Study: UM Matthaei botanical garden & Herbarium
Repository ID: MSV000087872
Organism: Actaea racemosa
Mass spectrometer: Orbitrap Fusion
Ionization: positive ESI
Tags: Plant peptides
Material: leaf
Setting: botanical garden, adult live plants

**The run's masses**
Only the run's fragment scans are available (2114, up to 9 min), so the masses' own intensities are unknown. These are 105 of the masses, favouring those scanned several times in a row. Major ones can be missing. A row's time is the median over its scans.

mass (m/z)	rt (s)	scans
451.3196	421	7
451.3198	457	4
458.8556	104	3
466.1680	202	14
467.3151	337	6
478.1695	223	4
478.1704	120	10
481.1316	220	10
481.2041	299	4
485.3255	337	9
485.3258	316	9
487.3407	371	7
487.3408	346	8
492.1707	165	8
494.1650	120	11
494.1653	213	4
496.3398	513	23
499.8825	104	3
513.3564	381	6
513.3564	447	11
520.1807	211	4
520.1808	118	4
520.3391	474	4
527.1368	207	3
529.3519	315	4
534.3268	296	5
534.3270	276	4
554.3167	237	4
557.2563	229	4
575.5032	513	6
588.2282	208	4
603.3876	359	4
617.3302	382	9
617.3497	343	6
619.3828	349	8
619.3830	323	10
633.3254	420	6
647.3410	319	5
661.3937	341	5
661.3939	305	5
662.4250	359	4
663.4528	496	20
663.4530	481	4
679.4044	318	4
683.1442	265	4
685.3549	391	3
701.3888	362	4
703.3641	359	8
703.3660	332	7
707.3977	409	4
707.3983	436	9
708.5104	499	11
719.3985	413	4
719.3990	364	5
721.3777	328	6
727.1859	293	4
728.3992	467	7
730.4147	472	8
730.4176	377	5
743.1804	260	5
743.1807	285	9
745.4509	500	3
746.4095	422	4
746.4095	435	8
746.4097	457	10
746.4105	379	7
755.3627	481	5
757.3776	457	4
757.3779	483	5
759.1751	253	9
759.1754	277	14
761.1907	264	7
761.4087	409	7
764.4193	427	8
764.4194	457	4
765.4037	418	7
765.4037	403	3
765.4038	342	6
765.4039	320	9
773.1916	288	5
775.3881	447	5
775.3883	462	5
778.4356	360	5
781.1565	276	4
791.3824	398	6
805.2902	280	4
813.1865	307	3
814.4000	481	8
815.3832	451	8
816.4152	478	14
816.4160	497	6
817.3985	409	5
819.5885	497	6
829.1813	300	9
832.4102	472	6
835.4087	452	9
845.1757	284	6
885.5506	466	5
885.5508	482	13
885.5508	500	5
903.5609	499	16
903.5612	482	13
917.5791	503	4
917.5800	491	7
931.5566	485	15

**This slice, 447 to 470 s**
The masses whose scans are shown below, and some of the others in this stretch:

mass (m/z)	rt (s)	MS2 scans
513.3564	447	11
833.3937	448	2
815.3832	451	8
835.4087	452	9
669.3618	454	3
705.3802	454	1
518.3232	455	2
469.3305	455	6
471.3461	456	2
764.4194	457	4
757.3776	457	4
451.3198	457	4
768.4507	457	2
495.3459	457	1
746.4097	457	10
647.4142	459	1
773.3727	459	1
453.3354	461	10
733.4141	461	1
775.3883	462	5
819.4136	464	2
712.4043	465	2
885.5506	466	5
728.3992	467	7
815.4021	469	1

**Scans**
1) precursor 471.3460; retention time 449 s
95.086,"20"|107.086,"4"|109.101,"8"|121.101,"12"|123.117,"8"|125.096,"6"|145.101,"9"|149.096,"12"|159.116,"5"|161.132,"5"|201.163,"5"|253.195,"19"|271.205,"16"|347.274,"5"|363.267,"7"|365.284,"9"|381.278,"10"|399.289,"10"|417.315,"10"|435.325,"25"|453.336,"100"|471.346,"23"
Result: Composition C30H47O4+; not identified further. Confidence 1.00.
Fragment ions: 471.346 precursor | 453.336 C30H45O3+ (loss of H2O) | 435.325 C30H43O2+ (loss of 2 H2O) | 417.315 C30H41O+ (loss of 3 H2O) | 399.289 C26H39O3+ (loss of C4H8O) | 381.278 C26H37O2+ (loss of C4H10O2) | 365.284 C26H37O+ | 271.205 C19H27O+ | 253.195 C19H25+ | 201.163 C15H21+ | 161.132 C12H17+ | 159.116 C12H15+ | 149.096 C10H13O+ | 145.101 C11H13+ | 125.096 C8H13O+ | 123.117 C9H15+ | 109.101 C8H13+ | 107.086 C8H11+ | 95.086 C7H11+

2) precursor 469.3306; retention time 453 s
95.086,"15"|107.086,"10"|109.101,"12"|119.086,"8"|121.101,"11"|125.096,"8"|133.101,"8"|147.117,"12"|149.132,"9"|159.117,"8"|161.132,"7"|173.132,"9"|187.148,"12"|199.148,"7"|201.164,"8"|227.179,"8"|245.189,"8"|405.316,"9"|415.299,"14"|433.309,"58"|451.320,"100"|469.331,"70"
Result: Composition C30H45O4+; not identified further. Confidence 1.00.
Fragment ions: 469.331 precursor | 451.320 C30H43O3+ (loss of H2O) | 433.309 C30H41O2+ (loss of 2 H2O) | 415.299 C30H39O+ (loss of 3 H2O) | 405.316 C29H41O+ (loss of CH2O2 + H2O) | 245.189 C17H25O+ | 227.179 C17H23+ | 201.164 C15H21+ | 199.148 C15H19+ | 187.148 C14H19+ | 173.132 C13H17+ | 161.132 C12H17+ | 159.117 C12H15+ | 149.132 C11H17+ | 147.117 C11H15+ | 133.101 C10H13+ | 125.096 C8H13O+ | 119.086 C9H11+ | 109.101 C8H13+ | 107.086 C8H11+ | 95.086 C7H11+

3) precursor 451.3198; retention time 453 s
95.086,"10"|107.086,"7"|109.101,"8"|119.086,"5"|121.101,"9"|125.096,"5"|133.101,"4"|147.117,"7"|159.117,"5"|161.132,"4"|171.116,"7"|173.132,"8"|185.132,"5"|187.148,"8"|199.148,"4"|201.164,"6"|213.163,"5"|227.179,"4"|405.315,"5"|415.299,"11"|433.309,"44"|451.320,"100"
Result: Level 3: related to the [M+H-H2O]+ ion of Maslinic acid, CC1(C)CCC2(C(=O)O)CCC3(C)C(=CCC4C5(C)CC(O)C(O)C(C)(C)C5CCC43C)C2C1, with -H4 (-4.0313 Da). That gives C30H43O3+. The link is tentative.
Fragment ions: 451.320 precursor | 433.309 C30H41O2+ (loss of H2O) | 405.315 C29H41O+ (loss of CH2O2) | 227.179 C17H23+ | 213.163 C16H21+ | 201.164 C15H21+ | 199.148 C15H19+ | 187.148 C14H19+ | 185.132 C14H17+ | 173.132 C13H17+ | 171.116 C13H15+ | 161.132 C12H17+ | 159.117 C12H15+ | 147.117 C11H15+ | 133.101 C10H13+ | 119.086 C9H11+ | 109.101 C8H13+ | 107.086 C8H11+ | 95.086 C7H11+

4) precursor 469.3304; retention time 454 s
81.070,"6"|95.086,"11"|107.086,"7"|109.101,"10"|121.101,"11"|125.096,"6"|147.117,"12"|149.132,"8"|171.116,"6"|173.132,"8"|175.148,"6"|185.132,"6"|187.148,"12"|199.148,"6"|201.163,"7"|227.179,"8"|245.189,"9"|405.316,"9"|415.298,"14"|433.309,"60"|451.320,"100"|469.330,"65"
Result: Composition C30H45O4+; not identified further. Confidence 0.98.
Fragment ions: 469.330 precursor | 451.320 C30H43O3+ (loss of H2O) | 433.309 C30H41O2+ (loss of 2 H2O) | 415.298 C30H39O+ (loss of 3 H2O) | 405.316 C29H41O+ (loss of CH2O2 + H2O) | 245.189 C17H25O+ | 227.179 C17H23+ | 201.163 C15H21+ | 199.148 C15H19+ | 187.148 C14H19+ | 185.132 C14H17+ | 175.148 C13H19+ | 173.132 C13H17+ | 171.116 C13H15+ | 149.132 C11H17+ | 147.117 C11H15+ | 125.096 C8H13O+ | 109.101 C8H13+ | 107.086 C8H11+ | 95.086 C7H11+ | 81.070 C6H9+
Possible structures for C30H46O5 [M+H-H2O]+ (probability): CC1CC2OC3(OC(C)(C)C2O)C1C1(C)CCC24CC25CCC(=O)C(C)(C)C5CCC4C1(C)C3O, p=0.19 | Cimigenol-3-one, CC1CC2OC3(OC2C(C)(C)O)C1C1(C)CCC24CC25CCC(=O)C(C)(C)C5CCC4C1(C)C3O, p=0.06 | other, p=0.75

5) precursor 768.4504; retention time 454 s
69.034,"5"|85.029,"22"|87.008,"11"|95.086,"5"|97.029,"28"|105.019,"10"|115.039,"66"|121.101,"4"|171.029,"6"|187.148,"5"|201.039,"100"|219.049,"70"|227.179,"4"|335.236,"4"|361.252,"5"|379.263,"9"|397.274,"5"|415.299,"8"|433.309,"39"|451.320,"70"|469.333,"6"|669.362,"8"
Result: Best ion formula, uncertain: C40H66NO13+. This scan alone may not settle the call. Confidence 0.73.
Fragment ions: 669.362 C38H53O10+ | 469.333 C30H45O4+ | 451.320 C30H43O3+ | 415.299 C30H39O+ | 397.274 C26H37O3+ | 379.263 C26H35O2+ | 361.252 C26H33O+ | 335.236 C24H31O+ | 227.179 C17H23+ | 219.049 C8H11O7+ | 201.039 C8H9O6+ | 187.148 C14H19+ | 171.029 C7H7O5+ | 115.039 C5H7O3+ | 105.019 C3H5O4+ | 97.029 C5H5O2+ | 95.086 C7H11+ | 87.008 C3H3O3+ | 85.029 C4H5O2+ | 69.034 C4H5O+

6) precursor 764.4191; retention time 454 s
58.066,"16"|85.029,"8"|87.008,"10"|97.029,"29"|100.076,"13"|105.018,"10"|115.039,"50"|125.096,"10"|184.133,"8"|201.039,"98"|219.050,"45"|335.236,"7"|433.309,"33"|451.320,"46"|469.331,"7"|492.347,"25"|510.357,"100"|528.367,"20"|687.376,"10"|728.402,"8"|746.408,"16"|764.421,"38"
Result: Precursor loses H2O to 746.408. Fragments with one fitting formula: 125.096 C8H13O+, 115.039 C5H7O3+, 105.018 C3H5O4+, 100.076 C5H10NO+, 97.029 C5H5O2+, 87.008 C3H3O3+, 85.029 C4H5O2+, 58.066 C3H8N+.

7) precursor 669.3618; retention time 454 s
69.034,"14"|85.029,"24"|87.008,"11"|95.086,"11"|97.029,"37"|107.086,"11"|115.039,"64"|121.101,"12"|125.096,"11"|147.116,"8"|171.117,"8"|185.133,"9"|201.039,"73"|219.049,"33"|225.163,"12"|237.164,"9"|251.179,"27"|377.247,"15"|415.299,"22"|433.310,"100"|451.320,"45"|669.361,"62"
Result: Best ion formula, uncertain: C38H53O10+. This ion alone may not settle the call. Confidence 0.67.
Fragment ions: 669.361 precursor | 451.320 C30H43O3+ | 433.310 C30H41O2+ | 415.299 C30H39O+ | 377.247 C26H33O2+ | 251.179 C19H23+ | 237.164 C18H21+ | 225.163 C17H21+ | 219.049 C8H11O7+ | 201.039 C8H9O6+ | 185.133 C14H17+ | 171.117 C13H15+ | 147.116 C11H15+ | 125.096 C8H13O+ | 115.039 C5H7O3+ | 107.086 C8H11+ | 97.029 C5H5O2+ | 95.086 C7H11+ | 87.008 C3H3O3+ | 85.029 C4H5O2+ | 69.034 C4H5O+

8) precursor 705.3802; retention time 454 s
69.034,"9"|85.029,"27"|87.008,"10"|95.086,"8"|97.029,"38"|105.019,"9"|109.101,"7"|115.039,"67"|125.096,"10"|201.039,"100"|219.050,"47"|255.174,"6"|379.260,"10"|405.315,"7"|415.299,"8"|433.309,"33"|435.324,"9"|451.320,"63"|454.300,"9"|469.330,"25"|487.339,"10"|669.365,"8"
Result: Likely formula C38H56O12 ([M+H]+, ion C38H57O12+). Confidence 0.72.
Fragment ions: 669.365 C38H53O10+ (loss of 2 H2O) | 469.330 C30H45O4+ | 451.320 C30H43O3+ | 435.324 C30H43O2+ | 433.309 C30H41O2+ | 415.299 C30H39O+ | 405.315 C29H41O+ | 255.174 C18H23O+ | 219.050 C8H11O7+ | 201.039 C8H9O6+ | 125.096 C8H13O+ | 115.039 C5H7O3+ | 109.101 C8H13+ | 105.019 C3H5O4+ | 97.029 C5H5O2+ | 95.086 C7H11+ | 87.008 C3H3O3+ | 85.029 C4H5O2+ | 69.034 C4H5O+

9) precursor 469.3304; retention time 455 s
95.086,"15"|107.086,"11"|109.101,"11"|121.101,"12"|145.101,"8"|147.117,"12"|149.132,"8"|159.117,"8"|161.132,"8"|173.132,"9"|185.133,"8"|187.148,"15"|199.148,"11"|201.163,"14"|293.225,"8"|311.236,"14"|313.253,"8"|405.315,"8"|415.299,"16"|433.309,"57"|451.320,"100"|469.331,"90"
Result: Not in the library, but it fragments like Elemonic acid (CC(C)=CCCC(C(=O)O)C1CCC2(C)C3=C(CCC12C)C1(C)CCC(=O)C(C)(C)C1CC3) offset by +13.9793 = +O -H2. Likely C30H44O4, observed as [M+H]+. The scaffold is a hypothesis.
Fragment ions: 469.331 precursor | 451.320 C30H43O3+ (loss of H2O) | 433.309 C30H41O2+ (loss of 2 H2O) | 313.253 C22H33O+ | 311.236 C22H31O+ | 201.163 C15H21+ | 199.148 C15H19+ | 187.148 C14H19+ | 185.133 C14H17+ | 173.132 C13H17+ | 161.132 C12H17+ | 159.117 C12H15+ | 149.132 C11H17+ | 147.117 C11H15+ | 145.101 C11H13+ | 109.101 C8H13+ | 107.086 C8H11+ | 95.086 C7H11+

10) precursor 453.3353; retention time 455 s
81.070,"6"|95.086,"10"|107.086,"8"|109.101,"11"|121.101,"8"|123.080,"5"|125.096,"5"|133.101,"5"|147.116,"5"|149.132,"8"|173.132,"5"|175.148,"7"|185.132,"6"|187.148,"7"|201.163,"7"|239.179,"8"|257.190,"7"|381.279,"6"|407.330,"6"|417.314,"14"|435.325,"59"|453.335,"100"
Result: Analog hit: Elemonic acid | CC(C)=CCCC(C(=O)O)C1CCC2(C)C3=C(CCC12C)C1(C)CCC(=O)C(C)(C)C1CC3 | [M+H]+ | delta -2.0157 | -H2. Ion C30H45O3+, neutral C30H44O3. The formula is firmer than the structure.
Fragment ions: 453.335 precursor | 435.325 C30H43O2+ (loss of H2O) | 417.314 C30H41O+ (loss of 2 H2O) | 407.330 C29H43O+ (loss of CH2O2) | 257.190 C18H25O+ | 201.163 C15H21+ | 187.148 C14H19+ | 185.132 C14H17+ | 175.148 C13H19+ | 173.132 C13H17+ | 149.132 C11H17+ | 147.116 C11H15+ | 133.101 C10H13+ | 125.096 C8H13O+ | 109.101 C8H13+ | 107.086 C8H11+ | 95.086 C7H11+ | 81.070 C6H9+

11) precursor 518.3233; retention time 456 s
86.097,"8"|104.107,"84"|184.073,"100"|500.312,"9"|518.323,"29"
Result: LPC 18:3, C26H48NO7P, [M+H]+; lysophosphatidylcholine by its class-specific fragments.
Fragment ions: 518.323 precursor | 500.312 C26H47NO6P+ (loss of H2O) | 184.073 C5H15NO4P+ | 104.107 C5H14NO+ | 86.097 C5H12N+

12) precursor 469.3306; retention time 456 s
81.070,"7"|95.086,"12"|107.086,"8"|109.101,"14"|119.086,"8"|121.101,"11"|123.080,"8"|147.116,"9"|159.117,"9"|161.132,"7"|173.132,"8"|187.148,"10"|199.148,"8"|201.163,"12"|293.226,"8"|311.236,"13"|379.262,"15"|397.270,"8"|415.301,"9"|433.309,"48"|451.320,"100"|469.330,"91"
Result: Composition C30H45O4+; not identified further. Confidence 1.00.
Fragment ions: 469.330 precursor | 451.320 C30H43O3+ (loss of H2O) | 433.309 C30H41O2+ (loss of 2 H2O) | 415.301 C30H39O+ (loss of 3 H2O) | 379.262 C26H35O2+ (loss of C4H10O2) | 311.236 C22H31O+ | 293.226 C22H29+ | 201.163 C15H21+ | 199.148 C15H19+ | 187.148 C14H19+ | 173.132 C13H17+ | 161.132 C12H17+ | 159.117 C12H15+ | 147.116 C11H15+ | 123.080 C8H11O+ | 119.086 C9H11+ | 109.101 C8H13+ | 107.086 C8H11+ | 95.086 C7H11+ | 81.070 C6H9+

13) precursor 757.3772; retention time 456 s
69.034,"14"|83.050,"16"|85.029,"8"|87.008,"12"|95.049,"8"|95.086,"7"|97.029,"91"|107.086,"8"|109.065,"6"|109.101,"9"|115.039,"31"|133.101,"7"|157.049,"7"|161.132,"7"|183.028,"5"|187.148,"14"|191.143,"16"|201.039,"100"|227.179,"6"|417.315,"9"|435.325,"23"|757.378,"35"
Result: Ranked ion formulas (unconfirmed): C41H57O13+, score 0.27; C34H62O16P+, score 0.27. Fragments with one fitting formula: 161.132 C12H17+, 133.101 C10H13+, 115.039 C5H7O3+, 109.101 C8H13+, 109.065 C7H9O+, 107.086 C8H11+, 97.029 C5H5O2+, 95.086 C7H11+, 95.049 C6H7O+, 87.008 C3H3O3+, 85.029 C4H5O2+, 83.050 C5H7O+, 69.034 C4H5O+.

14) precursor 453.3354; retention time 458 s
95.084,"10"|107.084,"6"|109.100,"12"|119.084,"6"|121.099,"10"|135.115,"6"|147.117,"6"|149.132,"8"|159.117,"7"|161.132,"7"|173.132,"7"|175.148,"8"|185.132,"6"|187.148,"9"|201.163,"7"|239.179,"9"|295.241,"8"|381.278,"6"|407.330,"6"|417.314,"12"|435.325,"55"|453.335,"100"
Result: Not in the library, but it fragments like Elemonic acid (CC(C)=CCCC(C(=O)O)C1CCC2(C)C3=C(CCC12C)C1(C)CCC(=O)C(C)(C)C1CC3) offset by -2.0157 = -H2. Likely C30H44O3, observed as [M+H]+. Treat the relationship as a lead only.
Fragment ions: 453.335 precursor | 435.325 C30H43O2+ (loss of H2O) | 417.314 C30H41O+ (loss of 2 H2O) | 407.330 C29H43O+ (loss of CH2O2) | 201.163 C15H21+ | 187.148 C14H19+ | 185.132 C14H17+ | 175.148 C13H19+ | 173.132 C13H17+ | 161.132 C12H17+ | 159.117 C12H15+ | 149.132 C11H17+ | 147.117 C11H15+

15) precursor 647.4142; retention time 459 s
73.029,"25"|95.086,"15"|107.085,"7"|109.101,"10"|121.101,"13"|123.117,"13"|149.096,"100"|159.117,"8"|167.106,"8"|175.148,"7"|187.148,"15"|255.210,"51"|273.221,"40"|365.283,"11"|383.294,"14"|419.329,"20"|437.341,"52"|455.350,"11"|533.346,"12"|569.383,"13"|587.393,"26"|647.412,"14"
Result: Best ion formula, uncertain: C37H59O9+. Confidence 0.87.
Fragment ions: 647.412 precursor | 587.393 C35H55O7+ (loss of C2H4O2) | 569.383 C35H53O6+ (loss of C2H6O3) | 533.346 C31H49O7+ | 455.350 C30H47O3+ | 437.341 C30H45O2+ | 419.329 C30H43O+ | 383.294 C26H39O2+ | 365.283 C26H37O+ | 273.221 C19H29O+ | 255.210 C19H27+ | 187.148 C14H19+ | 175.148 C13H19+ | 167.106 C10H15O2+ | 159.117 C12H15+ | 149.096 C10H13O+ | 123.117 C9H15+ | 109.101 C8H13+ | 107.085 C8H11+ | 95.086 C7H11+ | 73.029 C3H5O2+
Possible structures for C37H58O9 [M+H]+ (probability): CC(=O)OC1CC2(C)C3=CCC4C(C)(C)C(OC5OCC(O)C(O)C5O)CCC4(C)C3CCC23C(=O)OC(C)(CCCC(C)C)C13, p=0.10 | Fomitoside e, CC(=O)OC1CCC2(C)C3=C(CCC2C1(C)C)C1(C)CCC(C(CC=CC(C)(C)O)C(=O)OC2OCC(O)C(O)C2O)C1(C)CC3, p=0.07 | other, p=0.83

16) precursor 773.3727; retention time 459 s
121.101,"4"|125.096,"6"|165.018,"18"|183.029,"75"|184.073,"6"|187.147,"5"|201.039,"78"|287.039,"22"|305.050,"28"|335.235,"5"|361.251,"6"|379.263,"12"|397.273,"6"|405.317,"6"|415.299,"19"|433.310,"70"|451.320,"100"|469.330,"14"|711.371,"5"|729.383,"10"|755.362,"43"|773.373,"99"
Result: Best ion formula, uncertain: C39H58NaO14+. This ion alone may not settle the call. Confidence 0.69.
Fragment ions: 773.373 precursor | 755.362 C39H56NaO13+ (loss of H2O) | 729.383 C38H58NaO12+ (loss of CO2) | 711.371 C38H56NaO11+ (loss of CH2O3) | 405.317 C29H41O+ | 361.251 C24H34NaO+ | 335.235 C22H32NaO+ | 201.039 C8H9O6+ | 187.147 C14H19+ | 183.029 C8H7O5+ | 165.018 C8H5O4+ | 125.096 C8H13O+

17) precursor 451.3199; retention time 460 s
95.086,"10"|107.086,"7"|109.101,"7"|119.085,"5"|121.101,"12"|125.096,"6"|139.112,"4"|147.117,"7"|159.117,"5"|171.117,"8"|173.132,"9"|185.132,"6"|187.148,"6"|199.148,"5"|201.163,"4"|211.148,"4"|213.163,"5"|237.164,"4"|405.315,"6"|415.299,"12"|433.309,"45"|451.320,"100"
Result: Composition C30H43O3+; not identified further. Confidence 0.99.
Fragment ions: 451.320 precursor | 433.309 C30H41O2+ (loss of H2O) | 415.299 C30H39O+ (loss of 2 H2O) | 405.315 C29H41O+ (loss of CH2O2) | 237.164 C18H21+ | 213.163 C16H21+ | 211.148 C16H19+ | 201.163 C15H21+ | 199.148 C15H19+ | 187.148 C14H19+ | 185.132 C14H17+ | 173.132 C13H17+ | 171.117 C13H15+ | 159.117 C12H15+ | 147.117 C11H15+ | 139.112 C9H15O+ | 125.096 C8H13O+ | 119.085 C9H11+ | 109.101 C8H13+ | 107.086 C8H11+ | 95.086 C7H11+

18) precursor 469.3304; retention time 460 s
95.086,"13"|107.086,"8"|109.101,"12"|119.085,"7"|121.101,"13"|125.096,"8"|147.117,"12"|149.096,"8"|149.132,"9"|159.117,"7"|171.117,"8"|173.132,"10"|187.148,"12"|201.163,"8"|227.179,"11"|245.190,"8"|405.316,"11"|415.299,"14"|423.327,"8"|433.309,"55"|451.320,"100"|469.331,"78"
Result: Composition C30H45O4+; not identified further. Confidence 1.00.
Fragment ions: 469.331 precursor | 451.320 C30H43O3+ (loss of H2O) | 433.309 C30H41O2+ (loss of 2 H2O) | 423.327 C29H43O2+ (loss of CH2O2) | 415.299 C30H39O+ (loss of 3 H2O) | 405.316 C29H41O+ (loss of CH2O2 + H2O) | 245.190 C17H25O+ | 227.179 C17H23+ | 201.163 C15H21+ | 187.148 C14H19+ | 173.132 C13H17+ | 171.117 C13H15+ | 159.117 C12H15+ | 149.132 C11H17+ | 149.096 C10H13O+ | 147.117 C11H15+ | 125.096 C8H13O+ | 119.085 C9H11+ | 109.101 C8H13+ | 107.086 C8H11+ | 95.086 C7H11+

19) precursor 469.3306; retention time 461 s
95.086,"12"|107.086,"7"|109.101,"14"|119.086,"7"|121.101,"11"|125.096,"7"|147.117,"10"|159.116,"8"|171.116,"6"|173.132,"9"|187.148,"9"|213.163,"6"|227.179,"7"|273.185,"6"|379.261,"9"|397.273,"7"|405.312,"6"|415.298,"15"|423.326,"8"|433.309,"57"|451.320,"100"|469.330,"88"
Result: Composition C30H45O4+; not identified further. Confidence 1.00.
Fragment ions: 469.330 precursor | 451.320 C30H43O3+ (loss of H2O) | 433.309 C30H41O2+ (loss of 2 H2O) | 423.326 C29H43O2+ (loss of CH2O2) | 415.298 C30H39O+ (loss of 3 H2O) | 397.273 C26H37O3+ (loss of C4H8O) | 273.185 C18H25O2+ | 227.179 C17H23+ | 213.163 C16H21+ | 187.148 C14H19+ | 173.132 C13H17+ | 171.116 C13H15+ | 159.116 C12H15+ | 147.117 C11H15+ | 125.096 C8H13O+ | 119.086 C9H11+ | 109.101 C8H13+ | 107.086 C8H11+ | 95.086 C7H11+

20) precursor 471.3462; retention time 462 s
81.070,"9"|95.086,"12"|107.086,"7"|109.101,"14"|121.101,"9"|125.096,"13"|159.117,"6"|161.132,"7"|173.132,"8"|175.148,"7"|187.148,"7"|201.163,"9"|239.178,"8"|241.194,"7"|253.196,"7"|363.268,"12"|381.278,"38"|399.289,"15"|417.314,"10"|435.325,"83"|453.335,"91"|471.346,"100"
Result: Composition C30H47O4+; not identified further. Confidence 1.00.
Fragment ions: 471.346 precursor | 453.335 C30H45O3+ (loss of H2O) | 435.325 C30H43O2+ (loss of 2 H2O) | 417.314 C30H41O+ (loss of 3 H2O) | 399.289 C26H39O3+ (loss of C4H8O) | 381.278 C26H37O2+ (loss of C4H10O2) | 253.196 C19H25+ | 201.163 C15H21+ | 187.148 C14H19+ | 175.148 C13H19+ | 173.132 C13H17+ | 161.132 C12H17+ | 159.117 C12H15+ | 125.096 C8H13O+ | 109.101 C8H13+ | 107.086 C8H11+ | 95.086 C7H11+ | 81.070 C6H9+

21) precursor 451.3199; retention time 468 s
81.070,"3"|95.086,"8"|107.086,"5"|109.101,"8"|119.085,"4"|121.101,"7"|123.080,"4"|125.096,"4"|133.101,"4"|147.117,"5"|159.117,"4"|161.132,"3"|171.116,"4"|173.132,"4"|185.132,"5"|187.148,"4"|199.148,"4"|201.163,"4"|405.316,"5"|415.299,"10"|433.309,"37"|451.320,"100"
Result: Composition C30H43O3+; not identified further. Confidence 0.99.
Fragment ions: 451.320 precursor | 433.309 C30H41O2+ (loss of H2O) | 415.299 C30H39O+ (loss of 2 H2O) | 405.316 C29H41O+ (loss of CH2O2) | 201.163 C15H21+ | 199.148 C15H19+ | 187.148 C14H19+ | 185.132 C14H17+ | 173.132 C13H17+ | 171.116 C13H15+ | 161.132 C12H17+ | 159.117 C12H15+ | 147.117 C11H15+ | 133.101 C10H13+ | 125.096 C8H13O+ | 123.080 C8H11O+ | 119.085 C9H11+ | 109.101 C8H13+ | 107.086 C8H11+ | 95.086 C7H11+ | 81.070 C6H9+

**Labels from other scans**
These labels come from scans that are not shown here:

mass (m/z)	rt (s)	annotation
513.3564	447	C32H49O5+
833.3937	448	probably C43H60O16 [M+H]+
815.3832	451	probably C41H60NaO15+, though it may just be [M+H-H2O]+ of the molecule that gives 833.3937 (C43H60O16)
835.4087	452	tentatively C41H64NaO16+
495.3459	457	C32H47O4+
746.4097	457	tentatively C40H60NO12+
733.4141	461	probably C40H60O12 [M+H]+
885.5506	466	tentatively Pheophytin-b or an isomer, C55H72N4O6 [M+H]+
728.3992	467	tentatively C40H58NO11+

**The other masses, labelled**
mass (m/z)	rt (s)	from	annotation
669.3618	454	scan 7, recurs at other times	tentatively C38H53O10+ (perhaps background, or a peak's tail)
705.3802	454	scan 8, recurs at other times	probably C38H56O12 [M+H]+ (perhaps background, or a peak's tail)
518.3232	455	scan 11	LPC 18:3, C26H48NO7P [M+H]+
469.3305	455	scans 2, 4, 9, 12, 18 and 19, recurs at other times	probably C30H44O4 [M+H]+ (perhaps background, or a peak's tail)
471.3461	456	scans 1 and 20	C30H47O4+
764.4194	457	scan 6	unassigned
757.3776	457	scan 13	unassigned
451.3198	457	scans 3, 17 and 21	C30H43O3+
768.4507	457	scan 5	tentatively C40H66NO13+
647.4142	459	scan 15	tentatively C37H59O9+
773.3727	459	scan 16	tentatively C39H58NaO14+
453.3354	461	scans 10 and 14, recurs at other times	probably C30H44O3 [M+H]+ (perhaps background, or a peak's tail)
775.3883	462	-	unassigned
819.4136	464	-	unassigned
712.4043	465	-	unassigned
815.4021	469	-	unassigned